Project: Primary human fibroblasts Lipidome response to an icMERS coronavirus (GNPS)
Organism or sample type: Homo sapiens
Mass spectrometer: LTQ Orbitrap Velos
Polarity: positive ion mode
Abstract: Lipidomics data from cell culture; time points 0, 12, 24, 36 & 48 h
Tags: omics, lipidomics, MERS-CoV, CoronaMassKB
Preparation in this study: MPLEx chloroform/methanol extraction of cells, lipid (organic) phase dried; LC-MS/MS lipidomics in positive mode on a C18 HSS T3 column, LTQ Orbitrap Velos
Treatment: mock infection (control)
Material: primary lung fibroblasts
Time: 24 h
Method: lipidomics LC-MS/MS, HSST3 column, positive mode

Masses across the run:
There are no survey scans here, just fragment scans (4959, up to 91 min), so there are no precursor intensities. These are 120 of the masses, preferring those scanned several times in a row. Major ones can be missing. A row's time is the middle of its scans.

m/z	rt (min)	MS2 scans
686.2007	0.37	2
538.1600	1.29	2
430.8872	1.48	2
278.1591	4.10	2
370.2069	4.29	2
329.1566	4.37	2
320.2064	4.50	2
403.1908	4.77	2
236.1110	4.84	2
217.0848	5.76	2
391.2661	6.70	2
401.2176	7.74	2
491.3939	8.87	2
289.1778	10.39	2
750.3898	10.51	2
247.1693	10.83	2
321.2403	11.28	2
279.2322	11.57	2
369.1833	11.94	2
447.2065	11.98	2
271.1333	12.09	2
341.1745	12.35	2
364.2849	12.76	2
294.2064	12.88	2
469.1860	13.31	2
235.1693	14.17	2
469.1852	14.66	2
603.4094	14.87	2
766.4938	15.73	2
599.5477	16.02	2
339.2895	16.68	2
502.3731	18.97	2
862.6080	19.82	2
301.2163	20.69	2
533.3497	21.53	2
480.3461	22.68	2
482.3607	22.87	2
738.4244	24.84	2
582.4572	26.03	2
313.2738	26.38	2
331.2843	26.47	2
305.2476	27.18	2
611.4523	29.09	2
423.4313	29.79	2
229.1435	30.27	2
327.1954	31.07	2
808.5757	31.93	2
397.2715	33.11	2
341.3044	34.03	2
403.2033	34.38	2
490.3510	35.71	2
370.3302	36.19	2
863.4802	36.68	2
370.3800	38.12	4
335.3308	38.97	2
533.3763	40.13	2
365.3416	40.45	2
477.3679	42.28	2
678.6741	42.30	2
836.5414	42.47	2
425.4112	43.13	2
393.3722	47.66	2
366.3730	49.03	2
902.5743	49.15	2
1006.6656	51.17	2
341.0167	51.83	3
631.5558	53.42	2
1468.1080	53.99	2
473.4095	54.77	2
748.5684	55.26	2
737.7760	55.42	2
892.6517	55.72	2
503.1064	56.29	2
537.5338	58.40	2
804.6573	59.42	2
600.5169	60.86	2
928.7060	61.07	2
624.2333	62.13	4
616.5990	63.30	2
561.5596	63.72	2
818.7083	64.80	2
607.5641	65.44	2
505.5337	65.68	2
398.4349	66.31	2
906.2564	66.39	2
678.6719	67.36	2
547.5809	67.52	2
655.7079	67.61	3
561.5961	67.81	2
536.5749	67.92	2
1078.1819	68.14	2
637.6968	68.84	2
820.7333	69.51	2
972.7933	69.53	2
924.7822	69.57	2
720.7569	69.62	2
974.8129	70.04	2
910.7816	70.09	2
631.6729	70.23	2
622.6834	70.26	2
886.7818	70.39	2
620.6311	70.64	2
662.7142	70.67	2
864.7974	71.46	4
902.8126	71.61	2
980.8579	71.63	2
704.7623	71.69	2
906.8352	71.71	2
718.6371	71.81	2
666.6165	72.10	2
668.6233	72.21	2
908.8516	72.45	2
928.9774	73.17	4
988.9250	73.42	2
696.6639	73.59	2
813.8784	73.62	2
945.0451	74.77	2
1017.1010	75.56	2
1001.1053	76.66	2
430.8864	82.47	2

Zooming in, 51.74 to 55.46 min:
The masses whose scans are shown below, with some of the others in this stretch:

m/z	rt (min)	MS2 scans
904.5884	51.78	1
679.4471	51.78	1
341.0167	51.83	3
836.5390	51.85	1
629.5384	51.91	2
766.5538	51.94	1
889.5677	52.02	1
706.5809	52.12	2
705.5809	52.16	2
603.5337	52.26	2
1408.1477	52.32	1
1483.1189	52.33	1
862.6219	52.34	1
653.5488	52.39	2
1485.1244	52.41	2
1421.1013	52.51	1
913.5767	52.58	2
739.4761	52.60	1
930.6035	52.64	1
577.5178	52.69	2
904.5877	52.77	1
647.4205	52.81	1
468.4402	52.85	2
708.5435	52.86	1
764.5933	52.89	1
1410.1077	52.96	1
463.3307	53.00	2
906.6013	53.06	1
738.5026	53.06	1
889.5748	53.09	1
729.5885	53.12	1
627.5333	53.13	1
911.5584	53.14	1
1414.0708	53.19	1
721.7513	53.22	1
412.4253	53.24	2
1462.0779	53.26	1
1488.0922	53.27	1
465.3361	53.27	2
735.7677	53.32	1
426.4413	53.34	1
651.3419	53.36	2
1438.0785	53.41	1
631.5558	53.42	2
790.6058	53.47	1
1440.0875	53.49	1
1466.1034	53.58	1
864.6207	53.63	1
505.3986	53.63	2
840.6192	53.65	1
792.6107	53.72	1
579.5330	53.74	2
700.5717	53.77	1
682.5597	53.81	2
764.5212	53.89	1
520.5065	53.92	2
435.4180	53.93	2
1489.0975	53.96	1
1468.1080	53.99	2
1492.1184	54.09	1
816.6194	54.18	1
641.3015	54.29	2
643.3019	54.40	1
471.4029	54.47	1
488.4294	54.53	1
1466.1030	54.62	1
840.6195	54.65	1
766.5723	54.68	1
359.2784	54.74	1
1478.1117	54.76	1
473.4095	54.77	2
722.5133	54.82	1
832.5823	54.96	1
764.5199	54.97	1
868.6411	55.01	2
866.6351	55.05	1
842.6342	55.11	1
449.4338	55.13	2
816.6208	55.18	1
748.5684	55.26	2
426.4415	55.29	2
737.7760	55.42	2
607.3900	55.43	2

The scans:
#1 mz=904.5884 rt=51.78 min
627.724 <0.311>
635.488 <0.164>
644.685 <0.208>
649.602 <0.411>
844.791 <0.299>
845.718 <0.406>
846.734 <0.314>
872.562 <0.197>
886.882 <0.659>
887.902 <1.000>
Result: Ion formula probably C47H87NO13P+. Some main peaks are unassigned, so the spectrum may be mixed.

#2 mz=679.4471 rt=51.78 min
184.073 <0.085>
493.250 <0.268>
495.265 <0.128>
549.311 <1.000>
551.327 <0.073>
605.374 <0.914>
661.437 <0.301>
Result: Formula candidates: C44H59N2O4+, score 0.14; C37H63N2O9+, score 0.10. Precursor loses H2O to 661.437.

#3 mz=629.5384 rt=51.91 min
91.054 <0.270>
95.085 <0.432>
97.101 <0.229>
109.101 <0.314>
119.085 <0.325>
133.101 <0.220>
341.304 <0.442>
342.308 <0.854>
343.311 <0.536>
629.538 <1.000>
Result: Ion formula probably C41H71O4+. What was isolated is the M+2 isotope of that ion. (p = 0.74)

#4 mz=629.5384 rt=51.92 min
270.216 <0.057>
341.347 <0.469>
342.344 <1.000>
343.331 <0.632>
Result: Ion formula probably C41H71O4+. What was isolated is the M+2 isotope of that ion.

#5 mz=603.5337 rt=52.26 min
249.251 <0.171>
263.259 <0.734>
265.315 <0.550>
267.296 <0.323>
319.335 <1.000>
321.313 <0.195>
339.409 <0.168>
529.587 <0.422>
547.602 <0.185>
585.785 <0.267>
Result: Composition C39H71O4+; not identified further. A better scan would help confirm this.

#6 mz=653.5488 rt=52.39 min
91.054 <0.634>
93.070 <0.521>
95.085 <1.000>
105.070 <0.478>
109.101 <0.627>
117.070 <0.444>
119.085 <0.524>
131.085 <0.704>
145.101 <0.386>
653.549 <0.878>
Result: Composition C43H73O4+; not identified further. (p = 0.98). Class: Glycerolipids.
Annotated peaks:
653.549 = precursor
145.101 = C11H13+
131.085 = C10H11+
119.085 = C9H11+
117.070 = C9H9+
109.101 = C8H13+
105.070 = C8H9+
95.085 = C7H11+
93.070 = C7H9+
91.054 = C7H7+

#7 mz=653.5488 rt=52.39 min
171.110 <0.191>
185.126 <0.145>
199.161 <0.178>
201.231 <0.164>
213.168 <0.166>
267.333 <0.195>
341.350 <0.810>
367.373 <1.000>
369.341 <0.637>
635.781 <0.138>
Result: Composition C43H73O4+; not identified further. A better scan would help confirm this.

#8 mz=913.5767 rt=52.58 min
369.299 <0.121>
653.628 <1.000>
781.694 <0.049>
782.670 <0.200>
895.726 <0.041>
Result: C49H86O13P+; most likely C49H85O13P as [M+H]+. No structure assigned. (p = 0.91). Class: Glycerophospholipids. A better scan would help confirm this.
Annotated peaks:
653.628 = C45H81O2+
369.299 = C22H41O4+

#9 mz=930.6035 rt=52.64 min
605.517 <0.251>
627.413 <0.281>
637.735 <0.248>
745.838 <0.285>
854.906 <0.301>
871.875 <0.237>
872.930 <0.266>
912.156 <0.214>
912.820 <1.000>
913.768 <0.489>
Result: Ion formula probably C49H89NO13P+. Some main peaks are unassigned, so the spectrum may be mixed.

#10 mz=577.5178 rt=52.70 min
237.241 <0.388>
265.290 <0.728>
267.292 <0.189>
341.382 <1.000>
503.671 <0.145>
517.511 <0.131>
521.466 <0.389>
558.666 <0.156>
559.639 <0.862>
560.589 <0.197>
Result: Composition C37H69O4+; not identified further. A better scan would help confirm this.

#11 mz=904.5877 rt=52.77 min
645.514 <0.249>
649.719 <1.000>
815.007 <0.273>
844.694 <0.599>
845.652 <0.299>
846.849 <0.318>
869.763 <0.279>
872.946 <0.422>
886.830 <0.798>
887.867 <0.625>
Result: Ion formula probably C47H87NO13P+. Some main peaks are unassigned, so the spectrum may be mixed.

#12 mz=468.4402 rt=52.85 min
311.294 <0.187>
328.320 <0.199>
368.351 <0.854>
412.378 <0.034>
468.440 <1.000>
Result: Ion formula probably C29H58NO3+. (p = 0.60).
Structure candidates for C29H57NO3 [M+H]+, most likely first:
CCCCCCCCCCCCCCCCCC(=O)OCCN1C(C)(C)CC(O)CC1(C)C: 0.40
not listed: 0.60
Annotated peaks:
468.440 = precursor
412.378 = C25H50NO3+ (C4H8 lost)
368.351 = C23H46NO2+
328.320 = C20H42NO2+
311.294 = C20H39O2+

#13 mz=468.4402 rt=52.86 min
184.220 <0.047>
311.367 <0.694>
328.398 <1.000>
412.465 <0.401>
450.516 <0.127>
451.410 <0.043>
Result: Composition C29H58NO3+; not identified further. A better scan would help confirm this.

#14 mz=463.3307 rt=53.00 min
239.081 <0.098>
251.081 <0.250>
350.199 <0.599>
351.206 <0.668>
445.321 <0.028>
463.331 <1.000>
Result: [M+H]+ of C30H42N2O2; a weak lead is 1,4-bis(octylamino)anthracene-9,10-dione, CCCCCCCCNc1ccc(NCCCCCCCC)c2c1C(=O)c1ccccc1C2=O or something close to it. (p = 0.52). Class: Anthracenes.
Structure candidates for C30H42N2O2 [M+H]+, most likely first:
1,4-bis(octylamino)anthracene-9,10-dione, CCCCCCCCNc1ccc(NCCCCCCCC)c2c1C(=O)c1ccccc1C2=O: 0.13
1,4-bis(2-ethylhexylamino)anthracene-9,10-dione, CCCCC(CC)CNc1ccc(NCC(CC)CCCC)c2c1C(=O)c1ccccc1C2=O: 0.13
not listed: 0.74
Annotated peaks:
463.331 = precursor
445.321 = C30H41N2O+ (H2O lost)
351.206 = C22H27N2O2+
251.081 = C15H11N2O2+
239.081 = C14H11N2O2+

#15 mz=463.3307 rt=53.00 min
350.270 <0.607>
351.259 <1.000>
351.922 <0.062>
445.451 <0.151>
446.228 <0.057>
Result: Composition C30H43N2O2+; not identified further. A better scan would help confirm this.

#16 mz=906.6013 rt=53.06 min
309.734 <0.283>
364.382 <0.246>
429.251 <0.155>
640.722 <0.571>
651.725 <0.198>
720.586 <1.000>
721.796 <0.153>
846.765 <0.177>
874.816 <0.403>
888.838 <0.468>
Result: Ion formula probably C47H89NO13P+. This ion alone may not settle the call. Some main peaks are unassigned, so the spectrum may be mixed.

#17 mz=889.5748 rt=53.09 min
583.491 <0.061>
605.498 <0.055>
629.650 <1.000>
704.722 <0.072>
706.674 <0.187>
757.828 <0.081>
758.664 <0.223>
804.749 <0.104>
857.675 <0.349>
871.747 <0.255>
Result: Ion formula probably C47H86O13P+. A better scan would help confirm this. Some main peaks are unassigned, so the spectrum may be mixed.

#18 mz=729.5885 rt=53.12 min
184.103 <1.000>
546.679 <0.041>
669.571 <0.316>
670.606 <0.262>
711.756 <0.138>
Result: Ion formula probably C41H82N2O6P+. A better scan would help confirm this. Some main peaks are unassigned, so the spectrum may be mixed.

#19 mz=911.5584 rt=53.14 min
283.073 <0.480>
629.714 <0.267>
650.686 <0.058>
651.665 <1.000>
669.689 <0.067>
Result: Ion formula probably C47H85NaO13P+. A better scan would help confirm this. Some main peaks are unassigned, so the spectrum may be mixed.

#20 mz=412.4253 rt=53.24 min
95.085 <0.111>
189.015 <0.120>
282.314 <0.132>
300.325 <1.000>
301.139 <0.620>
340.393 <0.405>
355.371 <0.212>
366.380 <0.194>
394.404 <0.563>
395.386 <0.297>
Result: Ion formula probably C25H54N3O+. A better scan would help confirm this. (p = 0.81).
Annotated peaks:
366.380 = C23H48N3+ (C2H6O lost)
355.371 = C22H47N2O+ (C3H7N lost)
340.393 = C23H50N+ (C2H4N2O lost)
300.325 = C19H42NO+
282.314 = C19H40N+
95.085 = C7H11+

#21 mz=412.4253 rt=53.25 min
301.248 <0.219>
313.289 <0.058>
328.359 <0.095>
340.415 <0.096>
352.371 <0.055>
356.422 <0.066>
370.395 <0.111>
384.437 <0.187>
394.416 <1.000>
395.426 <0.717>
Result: Ion formula probably C25H54N3O+. A better scan would help confirm this. (p = 0.81).
Annotated peaks:
394.416 = C25H52N3+ (H2O lost)
352.371 = C22H46N3+ (C3H8O lost)
328.359 = C21H46NO+ (C4H8N2 lost)

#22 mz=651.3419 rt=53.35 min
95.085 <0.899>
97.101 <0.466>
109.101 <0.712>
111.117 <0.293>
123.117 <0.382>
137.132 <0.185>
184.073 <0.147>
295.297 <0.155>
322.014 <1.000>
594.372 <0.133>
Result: Ion formula probably C34H51O12+. This spectrum alone may not be enough to confirm it. (p = 0.61).
Annotated peaks:
295.297 = C20H39O+
137.132 = C10H17+
123.117 = C9H15+
111.117 = C8H15+
109.101 = C8H13+
97.101 = C7H13+
95.085 = C7H11+

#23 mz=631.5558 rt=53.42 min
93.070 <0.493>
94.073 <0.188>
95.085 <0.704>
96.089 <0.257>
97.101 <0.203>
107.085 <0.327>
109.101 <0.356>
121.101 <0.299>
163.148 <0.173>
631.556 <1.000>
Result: Fragments with one fitting formula: 97.101 C7H13+.

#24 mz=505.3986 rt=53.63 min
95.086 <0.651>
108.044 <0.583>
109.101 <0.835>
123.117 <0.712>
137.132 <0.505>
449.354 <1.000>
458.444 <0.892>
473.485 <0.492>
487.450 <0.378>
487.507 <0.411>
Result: Fragments with one fitting formula: 137.132 C10H17+, 123.117 C9H15+, 95.086 C7H11+.

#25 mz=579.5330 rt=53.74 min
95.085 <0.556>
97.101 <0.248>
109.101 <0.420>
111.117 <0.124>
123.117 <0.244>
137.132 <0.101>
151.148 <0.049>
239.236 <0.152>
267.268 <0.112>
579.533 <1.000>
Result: Ion formula probably C37H71O4+.
Annotated peaks:
579.533 = precursor
267.268 = C18H35O+
239.236 = C16H31O+
151.148 = C11H19+
137.132 = C10H17+
123.117 = C9H15+
111.117 = C8H15+
109.101 = C8H13+
97.101 = C7H13+
95.085 = C7H11+

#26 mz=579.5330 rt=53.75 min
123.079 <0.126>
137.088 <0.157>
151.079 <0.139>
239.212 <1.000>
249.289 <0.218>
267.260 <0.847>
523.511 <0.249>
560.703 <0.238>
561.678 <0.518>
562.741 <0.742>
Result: Composition C37H71O4+; not identified further. A better scan would help confirm this.

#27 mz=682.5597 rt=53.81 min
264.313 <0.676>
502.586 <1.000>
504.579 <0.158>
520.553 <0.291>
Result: Composition C40H76NO7+; not identified further. A better scan would help confirm this. Some main peaks are unassigned, so the spectrum may be mixed.

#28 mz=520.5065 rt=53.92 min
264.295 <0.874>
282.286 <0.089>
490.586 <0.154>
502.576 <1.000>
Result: Composition C34H66NO2+; not identified further. A better scan would help confirm this. Some main peaks are unassigned, so the spectrum may be mixed.

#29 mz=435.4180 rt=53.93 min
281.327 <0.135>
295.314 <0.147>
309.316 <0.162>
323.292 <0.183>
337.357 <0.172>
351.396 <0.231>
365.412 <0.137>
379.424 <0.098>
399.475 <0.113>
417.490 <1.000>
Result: Composition C29H55O2+; not identified further. A better scan would help confirm this. Some main peaks are unassigned, so the spectrum may be mixed.

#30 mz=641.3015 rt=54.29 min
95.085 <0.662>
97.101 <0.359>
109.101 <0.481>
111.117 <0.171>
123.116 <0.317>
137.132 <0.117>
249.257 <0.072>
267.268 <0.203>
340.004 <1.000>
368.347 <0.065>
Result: Fragments with one fitting formula: 111.117 C8H15+, 97.101 C7H13+.

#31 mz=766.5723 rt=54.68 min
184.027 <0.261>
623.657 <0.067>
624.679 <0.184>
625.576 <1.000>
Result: Ion formula probably C44H81NO7P+.

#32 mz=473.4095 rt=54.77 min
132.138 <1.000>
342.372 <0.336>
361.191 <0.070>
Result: Formula candidates: C30H53N2O2+, score 0.74. If right, neutral C30H52N2O2, [M+H]+. Assuming C30H53N2O2+: assigned product ions: 342.372 C22H48NO+, 132.138 C7H18NO+.

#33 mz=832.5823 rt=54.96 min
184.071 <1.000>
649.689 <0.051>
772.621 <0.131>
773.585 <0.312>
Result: [M+H]+ of PC 40:7, C48H82NO8P (rule-based lipid annotation). Sum composition; the individual chains are not resolved.

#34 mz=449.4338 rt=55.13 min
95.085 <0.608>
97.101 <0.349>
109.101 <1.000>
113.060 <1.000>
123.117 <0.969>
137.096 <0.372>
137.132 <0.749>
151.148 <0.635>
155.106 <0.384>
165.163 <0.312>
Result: Formula candidates: C30H57O2+, score 0.89. Assuming C30H57O2+: assigned ions: 165.163 C12H21+, 155.106 C9H15O2+, 151.148 C11H19+, 137.132 C10H17+, 137.096 C9H13O+, 123.117 C9H15+, 113.060 C6H9O2+, 109.101 C8H13+, 97.101 C7H13+, 95.085 C7H11+.

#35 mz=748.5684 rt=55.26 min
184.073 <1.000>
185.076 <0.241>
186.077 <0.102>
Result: Formula candidates: C42H79NNaO8+, score 0.15.

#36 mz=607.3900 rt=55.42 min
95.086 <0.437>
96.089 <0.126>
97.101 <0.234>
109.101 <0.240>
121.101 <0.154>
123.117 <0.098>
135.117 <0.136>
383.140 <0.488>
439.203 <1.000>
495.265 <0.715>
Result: C38H56O4P+; most likely C38H55O4P as [M+H]+. No structure assigned. (p = 0.90).
Structure candidates for C38H55O4P [M+H]+, most likely first:
CC(C)(C)c1ccc(OP(=O)(Oc2ccc(C(C)(C)C)cc2C(C)(C)C)Oc2ccc(C(C)(C)C)cc2C(C)(C)C)cc1 (in silico): 0.15
(2-tert-butylphenyl) bis(2,4-ditert-butylphenyl) phosphate, CC(C)(C)c1ccc(OP(=O)(Oc2ccccc2C(C)(C)C)Oc2ccc(C(C)(C)C)cc2C(C)(C)C)c(C(C)(C)C)c1: 0.04
not listed: 0.81
Annotated peaks:
495.265 = C30H40O4P+
439.203 = C26H32O4P+
383.140 = C22H24O4P+
135.117 = C10H15+
123.117 = C9H15+
121.101 = C9H13+
109.101 = C8H13+
97.101 = C7H13+
95.086 = C7H11+

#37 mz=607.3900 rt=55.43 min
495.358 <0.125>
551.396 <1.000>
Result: C38H56O4P+; most likely C38H55O4P as [M+H]+. No structure assigned. A better scan would help confirm this. (p = 0.84).
Structure candidates for C38H55O4P [M+H]+, most likely first:
CC(C)(C)c1ccc(OP(=O)(Oc2ccc(C(C)(C)C)cc2C(C)(C)C)Oc2ccc(C(C)(C)C)cc2C(C)(C)C)cc1 (in silico): 0.12
(2-tert-butylphenyl) bis(2,4-ditert-butylphenyl) phosphate, CC(C)(C)c1ccc(OP(=O)(Oc2ccccc2C(C)(C)C)Oc2ccc(C(C)(C)C)cc2C(C)(C)C)c(C(C)(C)C)c1: 0.03
not listed: 0.85

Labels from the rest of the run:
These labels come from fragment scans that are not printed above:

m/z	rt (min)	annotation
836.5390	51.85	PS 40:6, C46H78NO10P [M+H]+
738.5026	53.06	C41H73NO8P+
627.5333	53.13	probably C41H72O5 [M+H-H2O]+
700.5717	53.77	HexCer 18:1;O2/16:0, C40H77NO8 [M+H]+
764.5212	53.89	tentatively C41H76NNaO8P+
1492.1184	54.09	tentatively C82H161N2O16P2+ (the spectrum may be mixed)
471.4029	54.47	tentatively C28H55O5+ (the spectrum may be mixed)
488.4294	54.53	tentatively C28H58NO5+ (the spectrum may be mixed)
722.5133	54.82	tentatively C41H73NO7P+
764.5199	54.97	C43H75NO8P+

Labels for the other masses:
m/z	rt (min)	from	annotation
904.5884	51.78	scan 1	tentatively C47H87NO13P+ (the spectrum may be mixed)
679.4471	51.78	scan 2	unknown
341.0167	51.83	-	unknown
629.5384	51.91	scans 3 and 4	perhaps an isotope peak of C41H71O4+
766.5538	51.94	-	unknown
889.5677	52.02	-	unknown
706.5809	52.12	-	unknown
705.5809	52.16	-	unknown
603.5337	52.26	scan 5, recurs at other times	probably C39H71O4+ (perhaps background, or a peak's tail)
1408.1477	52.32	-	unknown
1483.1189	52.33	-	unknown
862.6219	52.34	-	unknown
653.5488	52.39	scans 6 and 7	C43H73O4+
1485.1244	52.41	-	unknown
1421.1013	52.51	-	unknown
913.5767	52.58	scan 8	probably C49H85O13P [M+H]+
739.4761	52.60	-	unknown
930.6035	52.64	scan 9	tentatively C49H89NO13P+ (the spectrum may be mixed)
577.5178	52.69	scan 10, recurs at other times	probably C37H69O4+ (perhaps background, or a peak's tail)
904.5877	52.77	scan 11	tentatively C47H87NO13P+ (the spectrum may be mixed)
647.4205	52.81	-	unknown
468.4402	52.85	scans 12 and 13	tentatively C29H58NO3+
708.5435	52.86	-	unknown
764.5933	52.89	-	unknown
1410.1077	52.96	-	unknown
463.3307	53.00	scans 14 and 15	tentatively 1,4-bis(octylamino)anthracene-9,10-dione or an isomer, C30H42N2O2 [M+H]+, usually a lab contaminant
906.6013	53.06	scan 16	tentatively C47H89NO13P+ (the spectrum may be mixed)
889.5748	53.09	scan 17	tentatively C47H86O13P+ (the spectrum may be mixed)
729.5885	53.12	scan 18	tentatively C41H82N2O6P+ (the spectrum may be mixed)
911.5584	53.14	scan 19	tentatively C47H85NaO13P+ (the spectrum may be mixed)
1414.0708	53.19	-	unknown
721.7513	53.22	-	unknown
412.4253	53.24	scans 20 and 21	tentatively C25H54N3O+
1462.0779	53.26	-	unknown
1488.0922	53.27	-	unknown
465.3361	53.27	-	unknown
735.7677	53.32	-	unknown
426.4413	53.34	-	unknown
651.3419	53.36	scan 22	tentatively C34H51O12+
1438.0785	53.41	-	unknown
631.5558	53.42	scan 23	unknown
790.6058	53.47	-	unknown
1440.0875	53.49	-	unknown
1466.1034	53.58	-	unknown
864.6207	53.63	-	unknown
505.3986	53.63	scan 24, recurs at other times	unknown (perhaps background, or a peak's tail)
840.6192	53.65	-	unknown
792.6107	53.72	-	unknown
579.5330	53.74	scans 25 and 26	tentatively C37H71O4+
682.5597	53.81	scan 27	probably C40H76NO7+ (the spectrum may be mixed)
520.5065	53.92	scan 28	probably C34H66NO2+ (the spectrum may be mixed)
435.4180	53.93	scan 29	probably C29H55O2+ (the spectrum may be mixed)
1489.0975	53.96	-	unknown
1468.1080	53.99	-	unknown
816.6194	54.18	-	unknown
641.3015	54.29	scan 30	unknown
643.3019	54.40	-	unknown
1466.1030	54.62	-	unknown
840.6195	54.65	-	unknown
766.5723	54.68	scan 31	tentatively C44H81NO7P+
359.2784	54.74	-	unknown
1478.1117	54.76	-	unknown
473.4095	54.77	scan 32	unknown
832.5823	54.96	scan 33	PC 40:7, C48H82NO8P [M+H]+
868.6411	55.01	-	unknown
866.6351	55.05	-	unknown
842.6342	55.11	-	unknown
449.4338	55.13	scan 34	unknown
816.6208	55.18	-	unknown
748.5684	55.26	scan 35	unknown
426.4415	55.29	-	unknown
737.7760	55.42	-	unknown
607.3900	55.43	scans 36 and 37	probably C38H55O4P [M+H]+